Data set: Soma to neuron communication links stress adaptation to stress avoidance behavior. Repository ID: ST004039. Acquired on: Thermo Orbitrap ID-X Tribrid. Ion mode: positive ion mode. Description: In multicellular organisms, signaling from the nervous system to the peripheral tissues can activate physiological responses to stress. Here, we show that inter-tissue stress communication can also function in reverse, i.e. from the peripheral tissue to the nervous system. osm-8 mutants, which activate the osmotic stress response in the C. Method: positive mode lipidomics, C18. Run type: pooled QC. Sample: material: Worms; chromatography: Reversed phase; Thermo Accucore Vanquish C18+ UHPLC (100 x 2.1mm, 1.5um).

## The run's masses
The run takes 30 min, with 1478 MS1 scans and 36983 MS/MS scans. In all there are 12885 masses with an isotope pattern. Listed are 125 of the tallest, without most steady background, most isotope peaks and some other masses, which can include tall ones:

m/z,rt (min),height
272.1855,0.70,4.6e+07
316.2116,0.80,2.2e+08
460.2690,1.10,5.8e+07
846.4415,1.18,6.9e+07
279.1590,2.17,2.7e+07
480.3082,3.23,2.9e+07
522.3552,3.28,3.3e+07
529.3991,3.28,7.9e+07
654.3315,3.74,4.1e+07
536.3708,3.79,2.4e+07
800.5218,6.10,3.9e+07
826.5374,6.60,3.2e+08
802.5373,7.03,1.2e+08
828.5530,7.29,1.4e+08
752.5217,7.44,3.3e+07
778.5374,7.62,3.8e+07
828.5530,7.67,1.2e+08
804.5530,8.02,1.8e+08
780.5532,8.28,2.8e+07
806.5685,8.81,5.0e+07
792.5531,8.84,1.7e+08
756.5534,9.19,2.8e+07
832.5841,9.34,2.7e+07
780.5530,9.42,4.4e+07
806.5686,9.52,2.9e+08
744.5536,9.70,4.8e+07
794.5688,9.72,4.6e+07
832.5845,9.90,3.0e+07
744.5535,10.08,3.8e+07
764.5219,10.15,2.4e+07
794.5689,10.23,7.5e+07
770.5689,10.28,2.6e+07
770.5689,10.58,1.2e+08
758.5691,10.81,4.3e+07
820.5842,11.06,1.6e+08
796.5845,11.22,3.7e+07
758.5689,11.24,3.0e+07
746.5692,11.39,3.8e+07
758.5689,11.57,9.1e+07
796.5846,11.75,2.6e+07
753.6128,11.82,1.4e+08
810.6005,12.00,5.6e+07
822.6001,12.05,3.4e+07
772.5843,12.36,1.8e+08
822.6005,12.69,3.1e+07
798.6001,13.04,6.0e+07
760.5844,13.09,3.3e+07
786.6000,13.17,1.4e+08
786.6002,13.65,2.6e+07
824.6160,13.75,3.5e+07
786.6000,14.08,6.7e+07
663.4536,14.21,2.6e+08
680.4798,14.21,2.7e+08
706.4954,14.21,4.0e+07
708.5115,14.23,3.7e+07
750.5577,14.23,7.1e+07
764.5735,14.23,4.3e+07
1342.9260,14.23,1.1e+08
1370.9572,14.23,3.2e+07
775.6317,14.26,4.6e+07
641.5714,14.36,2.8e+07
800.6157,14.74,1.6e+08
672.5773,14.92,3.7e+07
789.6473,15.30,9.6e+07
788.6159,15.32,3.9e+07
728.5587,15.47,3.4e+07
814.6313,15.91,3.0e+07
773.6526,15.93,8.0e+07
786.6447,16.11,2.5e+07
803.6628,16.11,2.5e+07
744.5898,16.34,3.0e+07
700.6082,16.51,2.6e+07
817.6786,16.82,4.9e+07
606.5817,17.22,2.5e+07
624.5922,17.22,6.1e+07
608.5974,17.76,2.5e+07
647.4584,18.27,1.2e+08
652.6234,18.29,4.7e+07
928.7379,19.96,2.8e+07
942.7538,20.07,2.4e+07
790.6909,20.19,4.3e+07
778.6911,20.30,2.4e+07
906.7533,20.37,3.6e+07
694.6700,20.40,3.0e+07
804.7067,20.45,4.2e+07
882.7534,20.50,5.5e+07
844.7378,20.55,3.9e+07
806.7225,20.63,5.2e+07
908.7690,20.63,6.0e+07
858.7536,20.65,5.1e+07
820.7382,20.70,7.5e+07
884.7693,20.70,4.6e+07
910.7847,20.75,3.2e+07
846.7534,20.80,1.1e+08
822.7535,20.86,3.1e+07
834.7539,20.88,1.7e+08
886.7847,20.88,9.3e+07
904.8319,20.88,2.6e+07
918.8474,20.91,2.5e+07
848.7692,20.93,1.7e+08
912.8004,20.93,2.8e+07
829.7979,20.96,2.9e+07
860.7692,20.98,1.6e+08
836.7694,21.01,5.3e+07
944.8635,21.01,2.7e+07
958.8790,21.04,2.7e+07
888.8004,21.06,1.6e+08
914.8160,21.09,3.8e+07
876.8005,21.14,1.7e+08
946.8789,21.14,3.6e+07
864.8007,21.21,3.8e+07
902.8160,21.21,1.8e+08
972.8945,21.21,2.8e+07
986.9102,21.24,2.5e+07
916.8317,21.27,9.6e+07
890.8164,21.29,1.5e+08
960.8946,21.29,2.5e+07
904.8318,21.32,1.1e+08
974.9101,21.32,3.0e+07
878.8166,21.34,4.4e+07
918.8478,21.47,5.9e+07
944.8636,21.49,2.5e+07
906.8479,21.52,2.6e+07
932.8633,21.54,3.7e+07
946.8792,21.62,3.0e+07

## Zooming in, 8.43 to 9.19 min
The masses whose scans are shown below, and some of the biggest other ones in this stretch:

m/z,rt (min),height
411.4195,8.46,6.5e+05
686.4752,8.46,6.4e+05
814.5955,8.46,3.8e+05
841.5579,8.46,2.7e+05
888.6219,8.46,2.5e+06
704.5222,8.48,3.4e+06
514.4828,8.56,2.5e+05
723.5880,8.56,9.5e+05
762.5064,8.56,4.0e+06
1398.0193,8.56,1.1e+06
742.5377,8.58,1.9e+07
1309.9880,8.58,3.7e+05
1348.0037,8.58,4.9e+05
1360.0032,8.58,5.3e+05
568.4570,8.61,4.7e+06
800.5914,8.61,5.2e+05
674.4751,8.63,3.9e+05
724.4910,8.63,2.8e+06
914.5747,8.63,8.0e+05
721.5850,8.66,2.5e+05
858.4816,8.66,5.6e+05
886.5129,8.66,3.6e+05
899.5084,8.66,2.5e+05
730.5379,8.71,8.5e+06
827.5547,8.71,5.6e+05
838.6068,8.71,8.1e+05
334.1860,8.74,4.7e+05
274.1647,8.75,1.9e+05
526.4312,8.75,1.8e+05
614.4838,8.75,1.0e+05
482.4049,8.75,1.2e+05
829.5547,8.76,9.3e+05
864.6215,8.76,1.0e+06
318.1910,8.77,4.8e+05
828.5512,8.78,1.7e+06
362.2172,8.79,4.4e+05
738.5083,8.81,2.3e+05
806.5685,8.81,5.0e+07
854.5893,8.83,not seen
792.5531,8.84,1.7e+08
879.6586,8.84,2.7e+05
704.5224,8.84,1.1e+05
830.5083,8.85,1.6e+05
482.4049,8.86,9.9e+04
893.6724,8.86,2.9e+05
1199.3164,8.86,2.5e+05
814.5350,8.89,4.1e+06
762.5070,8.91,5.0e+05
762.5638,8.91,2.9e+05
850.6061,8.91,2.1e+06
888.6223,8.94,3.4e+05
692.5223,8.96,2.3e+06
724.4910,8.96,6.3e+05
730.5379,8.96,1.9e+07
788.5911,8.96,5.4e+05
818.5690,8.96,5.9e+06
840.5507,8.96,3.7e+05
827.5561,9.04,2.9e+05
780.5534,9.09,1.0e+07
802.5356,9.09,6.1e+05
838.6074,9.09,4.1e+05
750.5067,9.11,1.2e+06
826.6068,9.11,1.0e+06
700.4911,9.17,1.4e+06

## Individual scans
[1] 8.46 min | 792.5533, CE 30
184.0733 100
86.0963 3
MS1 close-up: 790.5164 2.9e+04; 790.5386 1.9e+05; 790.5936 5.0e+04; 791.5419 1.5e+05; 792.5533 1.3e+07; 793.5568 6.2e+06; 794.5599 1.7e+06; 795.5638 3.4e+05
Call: Best ion formula, uncertain: C45H79NO8P+.
Peak formulas, by exact mass:
184.0733 C5H15NO4P+

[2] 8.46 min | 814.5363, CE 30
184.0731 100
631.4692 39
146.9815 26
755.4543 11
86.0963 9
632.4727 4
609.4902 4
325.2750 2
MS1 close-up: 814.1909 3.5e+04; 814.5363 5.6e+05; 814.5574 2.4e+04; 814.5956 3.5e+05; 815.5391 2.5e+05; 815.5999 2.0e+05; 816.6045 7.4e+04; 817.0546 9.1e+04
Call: Best ion formula, uncertain: C45H78NNaO8P+. (p = 0.67). Class: Glycerophospholipids.
Peak formulas, by exact mass:
146.9815 C2H5NaO4P+
86.0963 C5H12N+

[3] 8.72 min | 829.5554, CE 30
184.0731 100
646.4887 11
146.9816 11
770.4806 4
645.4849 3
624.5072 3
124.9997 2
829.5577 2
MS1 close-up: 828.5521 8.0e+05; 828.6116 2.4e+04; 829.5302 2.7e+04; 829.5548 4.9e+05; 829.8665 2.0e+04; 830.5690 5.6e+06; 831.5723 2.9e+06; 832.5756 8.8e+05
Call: Best ion formula, uncertain: C46H80NNaO8P+. (p = 0.88) Class: Glycerophospholipids. The selected precursor is its M+1 isotope peak.

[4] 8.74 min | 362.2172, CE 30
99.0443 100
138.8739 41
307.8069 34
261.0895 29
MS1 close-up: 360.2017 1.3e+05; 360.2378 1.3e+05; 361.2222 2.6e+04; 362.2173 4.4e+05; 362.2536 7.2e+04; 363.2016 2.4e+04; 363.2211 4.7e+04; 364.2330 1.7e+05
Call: Best ion formula, uncertain: C17H32NO7+. This scan alone may not settle the call. Much of the strong signal is not assigned to this ion.

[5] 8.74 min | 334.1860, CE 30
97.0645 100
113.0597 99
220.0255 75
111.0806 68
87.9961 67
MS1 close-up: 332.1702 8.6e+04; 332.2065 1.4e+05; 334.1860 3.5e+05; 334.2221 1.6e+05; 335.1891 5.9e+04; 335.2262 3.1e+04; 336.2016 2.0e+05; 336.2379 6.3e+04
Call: C15H28NO7+; most likely C15H24O7 as [M+NH4]+. No structure assigned. This scan alone may not settle the call. (p = 0.75).
Peak formulas, by exact mass:
113.0597 C6H9O2+
111.0806 C7H11O+
97.0645 C6H9O+

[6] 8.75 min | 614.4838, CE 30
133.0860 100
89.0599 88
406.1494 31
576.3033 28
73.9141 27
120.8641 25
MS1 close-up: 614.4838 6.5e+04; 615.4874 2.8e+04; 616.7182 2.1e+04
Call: Best ion formula, uncertain: C31H68NO10+. (p = 0.69).
Possible structures for C31H64O10 [M+NH4]+ (probability):
CCCCCCCCCCCCCOCCOCCOCCOCCOCCOCCOCCOCCOCCO: 0.16
not listed: 0.84
Peak formulas, by exact mass:
133.0860 C6H13O3+
89.0599 C4H9O2+

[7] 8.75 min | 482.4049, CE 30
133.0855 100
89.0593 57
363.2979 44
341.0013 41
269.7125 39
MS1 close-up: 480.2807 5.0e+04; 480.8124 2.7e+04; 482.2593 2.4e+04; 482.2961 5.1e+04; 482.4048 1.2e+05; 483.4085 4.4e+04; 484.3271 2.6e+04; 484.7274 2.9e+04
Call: Composition C25H56NO7+; not identified further. (p = 0.98) Class: Organooxygen compounds. This scan alone may not settle the call.

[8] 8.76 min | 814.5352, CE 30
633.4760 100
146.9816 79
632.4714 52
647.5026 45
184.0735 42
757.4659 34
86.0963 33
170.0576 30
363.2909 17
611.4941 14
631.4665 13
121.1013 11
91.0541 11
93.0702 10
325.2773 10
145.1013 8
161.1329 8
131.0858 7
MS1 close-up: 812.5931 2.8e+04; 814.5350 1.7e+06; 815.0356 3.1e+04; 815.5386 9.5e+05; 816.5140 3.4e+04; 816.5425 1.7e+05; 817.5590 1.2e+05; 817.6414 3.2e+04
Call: C45H78NNaO8P+; most likely C45H78NO8P as [M+Na]+. No structure assigned. (p = 0.92). Class: Glycerophospholipids. This scan alone may not settle the call.
Peak formulas, by exact mass:
757.4659 C41H69NNaO8P+•
647.5026 C43H67O4+
631.4665 C33H69NaO7P+ (loss of C12H9NO)
363.2909 C26H37N+•
161.1329 C12H17+
146.9816 C2H5NaO4P+
145.1013 C11H13+
131.0858 C10H11+
121.1013 C9H13+
93.0702 C7H9+
91.0541 C7H7+
86.0963 C5H12N+

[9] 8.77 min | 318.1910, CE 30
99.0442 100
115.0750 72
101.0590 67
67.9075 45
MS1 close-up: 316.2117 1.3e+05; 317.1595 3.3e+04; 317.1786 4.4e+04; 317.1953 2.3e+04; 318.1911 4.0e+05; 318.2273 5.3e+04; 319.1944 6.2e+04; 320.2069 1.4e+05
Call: Best ion formula, uncertain: C15H28NO6+. (p = 0.64).
Peak formulas, by exact mass:
115.0750 C6H11O2+
101.0590 C5H9O2+
99.0442 C5H7O2+

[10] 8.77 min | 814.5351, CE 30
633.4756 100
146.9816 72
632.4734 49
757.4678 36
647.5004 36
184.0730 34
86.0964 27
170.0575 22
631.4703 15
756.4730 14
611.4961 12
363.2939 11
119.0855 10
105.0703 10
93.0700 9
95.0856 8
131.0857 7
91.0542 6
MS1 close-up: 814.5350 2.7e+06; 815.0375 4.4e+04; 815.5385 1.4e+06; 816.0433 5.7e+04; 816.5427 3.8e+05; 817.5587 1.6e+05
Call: C45H78NNaO8P+; most likely C45H78NO8P as [M+Na]+. No structure assigned. (p = 0.92). Class: Glycerophospholipids. This scan alone may not settle the call.
Peak formulas, by exact mass:
146.9816 C2H5NaO4P+
131.0857 C10H11+
119.0855 C9H11+
105.0703 C8H9+
95.0856 C7H11+
93.0700 C7H9+
91.0542 C7H7+
86.0964 C5H12N+

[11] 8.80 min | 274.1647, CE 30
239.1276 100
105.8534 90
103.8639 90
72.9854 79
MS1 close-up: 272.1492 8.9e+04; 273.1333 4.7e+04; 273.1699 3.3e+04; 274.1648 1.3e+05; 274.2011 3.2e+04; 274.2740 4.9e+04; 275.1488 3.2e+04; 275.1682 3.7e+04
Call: Best ion formula, uncertain: C13H24NO5+. This scan alone may not settle the call. Much of the strong signal is not assigned to this ion.

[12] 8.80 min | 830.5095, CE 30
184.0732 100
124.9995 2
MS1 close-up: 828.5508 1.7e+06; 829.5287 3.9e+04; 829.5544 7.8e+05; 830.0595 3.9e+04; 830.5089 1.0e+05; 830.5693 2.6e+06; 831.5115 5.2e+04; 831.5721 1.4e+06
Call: Best ion formula, uncertain: C45H78KNO8P+. The spectrum may be mixed.

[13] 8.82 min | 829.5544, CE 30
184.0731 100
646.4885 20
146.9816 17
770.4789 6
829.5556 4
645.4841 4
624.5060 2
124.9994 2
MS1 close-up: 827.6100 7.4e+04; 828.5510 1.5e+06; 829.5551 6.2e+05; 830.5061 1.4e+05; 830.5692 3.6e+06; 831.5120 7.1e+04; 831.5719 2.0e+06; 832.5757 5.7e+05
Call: Best ion formula, uncertain: C46H80NNaO8P+. (p = 0.87) Class: Glycerophospholipids. The selected precursor is its M+1 isotope peak.

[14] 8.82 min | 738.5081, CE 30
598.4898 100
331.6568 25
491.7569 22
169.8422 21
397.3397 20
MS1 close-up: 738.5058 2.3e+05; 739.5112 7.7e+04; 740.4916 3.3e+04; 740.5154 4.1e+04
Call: Composition C41H73NO8P+; not identified further. This scan alone may not settle the call.

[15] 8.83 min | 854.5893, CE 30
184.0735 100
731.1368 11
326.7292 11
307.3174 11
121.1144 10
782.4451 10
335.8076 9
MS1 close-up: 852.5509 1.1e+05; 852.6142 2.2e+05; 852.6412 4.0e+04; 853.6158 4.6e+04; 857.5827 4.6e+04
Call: Tentatively the lipid PS 41:4 (C47H84NO10P, [M+H]+). (p = 0.69).
Peak formulas, by exact mass:
184.0735 C5H15NO4P+

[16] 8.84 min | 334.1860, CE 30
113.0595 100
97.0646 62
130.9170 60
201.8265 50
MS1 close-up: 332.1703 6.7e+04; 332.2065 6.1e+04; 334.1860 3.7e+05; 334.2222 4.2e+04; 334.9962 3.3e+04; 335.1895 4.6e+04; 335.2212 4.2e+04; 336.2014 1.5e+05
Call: C15H28NO7+; most likely C15H24O7 as [M+NH4]+. No structure assigned. This scan alone may not settle the call. (p = 0.75).
Peak formulas, by exact mass:
113.0595 C6H9O2+
97.0646 C6H9O+

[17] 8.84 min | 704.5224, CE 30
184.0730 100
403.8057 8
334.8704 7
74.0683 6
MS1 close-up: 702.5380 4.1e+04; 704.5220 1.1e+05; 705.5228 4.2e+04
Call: C38H75NO8P+; most likely C38H74NO8P as [M+H]+. No structure assigned. (p = 0.80). Class: Glycerophospholipids.
Peak formulas, by exact mass:
184.0730 C5H15NO4P+

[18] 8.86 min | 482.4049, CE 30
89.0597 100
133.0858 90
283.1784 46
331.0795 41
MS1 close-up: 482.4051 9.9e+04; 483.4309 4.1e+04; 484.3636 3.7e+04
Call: C25H56NO7+; most likely C25H52O7 as [M+NH4]+. No structure assigned. (p = 0.92) Class: Organooxygen compounds. This scan alone may not settle the call.

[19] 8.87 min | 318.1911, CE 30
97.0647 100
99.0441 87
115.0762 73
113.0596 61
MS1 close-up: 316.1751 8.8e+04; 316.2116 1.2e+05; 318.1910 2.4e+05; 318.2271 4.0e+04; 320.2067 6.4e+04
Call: Best ion formula, uncertain: C15H28NO6+. (p = 0.55).
Peak formulas, by exact mass:
113.0596 C6H9O2+
99.0441 C5H7O2+
97.0647 C6H9O+

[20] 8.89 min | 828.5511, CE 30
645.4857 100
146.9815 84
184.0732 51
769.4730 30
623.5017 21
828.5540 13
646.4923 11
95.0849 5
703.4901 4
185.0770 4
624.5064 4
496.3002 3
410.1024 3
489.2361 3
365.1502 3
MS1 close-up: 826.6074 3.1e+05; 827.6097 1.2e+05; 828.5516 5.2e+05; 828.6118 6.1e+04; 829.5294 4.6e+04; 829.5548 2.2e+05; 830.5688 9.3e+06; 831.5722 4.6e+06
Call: Tentatively the lipid PC 38:6 (C46H80NO8P, [M+Na]+). (p = 0.65).
Peak formulas, by exact mass:
828.5540 C46H80NNaO8P+ (precursor)
646.4923 C37H70NNaO4P+ (loss of C9H10O4)
623.5017 C41H67O4+
146.9815 C2H5NaO4P+
95.0849 C7H11+

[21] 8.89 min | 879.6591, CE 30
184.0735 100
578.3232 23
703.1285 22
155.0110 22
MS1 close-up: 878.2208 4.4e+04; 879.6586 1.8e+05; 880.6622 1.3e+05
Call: Best ion formula, uncertain: C50H92N2O8P+. This scan alone may not settle the call. (p = 0.70).
Peak formulas, by exact mass:
184.0735 C5H15NO4P+
155.0110 C3H8O5P+

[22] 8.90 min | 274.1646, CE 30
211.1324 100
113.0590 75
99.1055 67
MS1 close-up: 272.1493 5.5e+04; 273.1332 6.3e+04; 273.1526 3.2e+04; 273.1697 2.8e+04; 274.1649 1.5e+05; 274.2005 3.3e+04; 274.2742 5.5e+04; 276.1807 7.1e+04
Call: Best ion formula, uncertain: C13H24NO5+. This scan alone may not settle the call. (p = 0.89).
Peak formulas, by exact mass:
211.1324 C12H19O3+ (loss of CH5NO2)
113.0590 C6H9O2+ (loss of C7H15NO3)

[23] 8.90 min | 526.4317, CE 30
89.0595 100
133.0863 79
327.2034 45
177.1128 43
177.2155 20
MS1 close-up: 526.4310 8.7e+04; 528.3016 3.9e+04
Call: C27H60NO8+; most likely C27H56O8 as [M+NH4]+. No structure assigned. This scan alone may not settle the call. (p = 0.83).
Possible structures for C27H56O8 [M+NH4]+ (probability):
CCCCCCCCCCCCCOCCOCCOCCOCCOCCOCCOCCO: 0.21
CCCCCCCCCCCC(C)OCCOCCOCCOCCOCCOCCOCCO (in silico): 0.05
not listed: 0.74

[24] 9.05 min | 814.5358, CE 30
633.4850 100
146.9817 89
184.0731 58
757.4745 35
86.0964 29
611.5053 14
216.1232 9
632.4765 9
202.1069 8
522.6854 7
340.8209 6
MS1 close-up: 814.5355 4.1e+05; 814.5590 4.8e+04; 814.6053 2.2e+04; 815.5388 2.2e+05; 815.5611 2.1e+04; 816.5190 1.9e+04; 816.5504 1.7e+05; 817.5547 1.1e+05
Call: C45H78NNaO8P+; most likely C45H78NO8P as [M+Na]+. No structure assigned. (p = 0.90). Class: Glycerophospholipids. This scan alone may not settle the call.
Peak formulas, by exact mass:
757.4745 C42H71NaO8P+ (loss of C3H7N)
632.4765 C36H68NNaO4P+ (loss of C9H10O4)
611.5053 C43H65NO+•
216.1232 C10H18NO4+
202.1069 C9H16NO4+
146.9817 C2H5NaO4P+
86.0964 C5H12N+

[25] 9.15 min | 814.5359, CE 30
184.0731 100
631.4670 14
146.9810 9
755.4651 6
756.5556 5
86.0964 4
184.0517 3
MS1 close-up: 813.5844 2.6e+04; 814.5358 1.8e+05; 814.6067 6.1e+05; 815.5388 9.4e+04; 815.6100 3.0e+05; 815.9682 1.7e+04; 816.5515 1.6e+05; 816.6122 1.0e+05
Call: Best ion formula, uncertain: C45H78NNaO8P+. (p = 0.67) Class: Glycerophospholipids. The spectrum may be mixed.
Peak formulas, by exact mass:
146.9810 C2H5NaO4P+
86.0964 C5H12N+

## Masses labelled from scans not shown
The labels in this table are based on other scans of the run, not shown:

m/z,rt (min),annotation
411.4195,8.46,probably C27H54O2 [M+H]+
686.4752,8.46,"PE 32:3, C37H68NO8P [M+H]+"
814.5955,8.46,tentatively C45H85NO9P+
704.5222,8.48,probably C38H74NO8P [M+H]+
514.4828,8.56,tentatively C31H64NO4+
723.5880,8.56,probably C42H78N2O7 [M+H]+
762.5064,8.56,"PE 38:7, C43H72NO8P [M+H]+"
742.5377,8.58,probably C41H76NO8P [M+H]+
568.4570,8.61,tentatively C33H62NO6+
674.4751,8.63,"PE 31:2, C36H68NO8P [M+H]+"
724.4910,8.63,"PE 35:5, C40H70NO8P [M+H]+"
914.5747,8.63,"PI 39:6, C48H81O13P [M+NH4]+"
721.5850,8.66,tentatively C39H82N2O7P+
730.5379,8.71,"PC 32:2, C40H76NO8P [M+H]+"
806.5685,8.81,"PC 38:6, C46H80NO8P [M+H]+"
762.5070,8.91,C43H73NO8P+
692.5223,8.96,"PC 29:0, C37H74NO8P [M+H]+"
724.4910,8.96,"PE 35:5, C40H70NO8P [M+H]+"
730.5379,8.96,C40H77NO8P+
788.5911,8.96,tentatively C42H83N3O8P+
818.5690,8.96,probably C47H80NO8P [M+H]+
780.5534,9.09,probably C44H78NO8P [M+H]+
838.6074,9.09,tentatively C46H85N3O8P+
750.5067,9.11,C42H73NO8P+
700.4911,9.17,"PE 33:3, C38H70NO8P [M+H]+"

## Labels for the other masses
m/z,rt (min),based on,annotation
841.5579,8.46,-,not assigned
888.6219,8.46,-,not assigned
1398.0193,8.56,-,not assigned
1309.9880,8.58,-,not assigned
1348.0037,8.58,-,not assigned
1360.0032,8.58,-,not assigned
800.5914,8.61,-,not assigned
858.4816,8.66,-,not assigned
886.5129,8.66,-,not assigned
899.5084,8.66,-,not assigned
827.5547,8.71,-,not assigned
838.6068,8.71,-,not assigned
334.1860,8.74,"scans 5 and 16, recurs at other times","probably C15H24O7 [M+NH4]+ (perhaps background, or a peak's tail)"
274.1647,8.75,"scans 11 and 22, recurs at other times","tentatively C13H24NO5+ (the spectrum may be mixed) (perhaps background, or a peak's tail)"
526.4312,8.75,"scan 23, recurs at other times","probably C27H56O8 [M+NH4]+ (perhaps background, or a peak's tail)"
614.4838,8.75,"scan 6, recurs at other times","tentatively C31H68NO10+ (perhaps background, or a peak's tail)"
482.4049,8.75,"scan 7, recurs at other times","probably C25H56NO7+ (perhaps background, or a peak's tail)"
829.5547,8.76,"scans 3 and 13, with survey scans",probably an isotope peak of 828.5512
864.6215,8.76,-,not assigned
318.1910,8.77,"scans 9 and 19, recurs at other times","tentatively C15H28NO6+ (perhaps background, or a peak's tail)"
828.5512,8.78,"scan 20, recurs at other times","tentatively PC 38:6, C46H80NO8P [M+Na]+ (perhaps background, or a peak's tail)"
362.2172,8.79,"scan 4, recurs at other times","tentatively C17H32NO7+ (the spectrum may be mixed) (perhaps background, or a peak's tail)"
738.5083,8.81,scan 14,probably C41H73NO8P+
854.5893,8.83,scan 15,"tentatively PS 41:4, C47H84NO10P [M+H]+ (not in the survey scan, so doubtful)"
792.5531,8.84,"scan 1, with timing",probably [M+H]+ of the molecule that gives 814.5350 (C45H78NO8P)
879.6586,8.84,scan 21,tentatively C50H92N2O8P+
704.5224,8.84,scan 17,probably C38H74NO8P [M+H]+
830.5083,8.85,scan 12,tentatively C45H78KNO8P+ (the spectrum may be mixed)
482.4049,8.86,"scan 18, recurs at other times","probably C25H52O7 [M+NH4]+ (perhaps background, or a peak's tail)"
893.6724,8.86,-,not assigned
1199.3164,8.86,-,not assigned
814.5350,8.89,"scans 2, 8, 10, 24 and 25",probably C45H78NO8P [M+Na]+
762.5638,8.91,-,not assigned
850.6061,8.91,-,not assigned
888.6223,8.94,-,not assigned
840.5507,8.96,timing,probably [M+Na]+ of the molecule that gives 818.5690 (C47H80NO8P)
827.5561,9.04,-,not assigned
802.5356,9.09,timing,probably [M+Na]+ of the molecule that gives 780.5534 (C44H78NO8P)
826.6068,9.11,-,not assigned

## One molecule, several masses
- At 8.89 min, 2 masses probably come from one molecule, C45H78NO8P: 814.5350 [M+Na]+ and 792.5531 [M+H]+.
- At 8.96 min, 2 masses probably come from one molecule, C47H80NO8P: 818.5690 [M+H]+ and 840.5507 [M+Na]+.
- At 9.09 min, 2 masses probably come from one molecule, C44H78NO8P: 780.5534 [M+H]+ and 802.5356 [M+Na]+.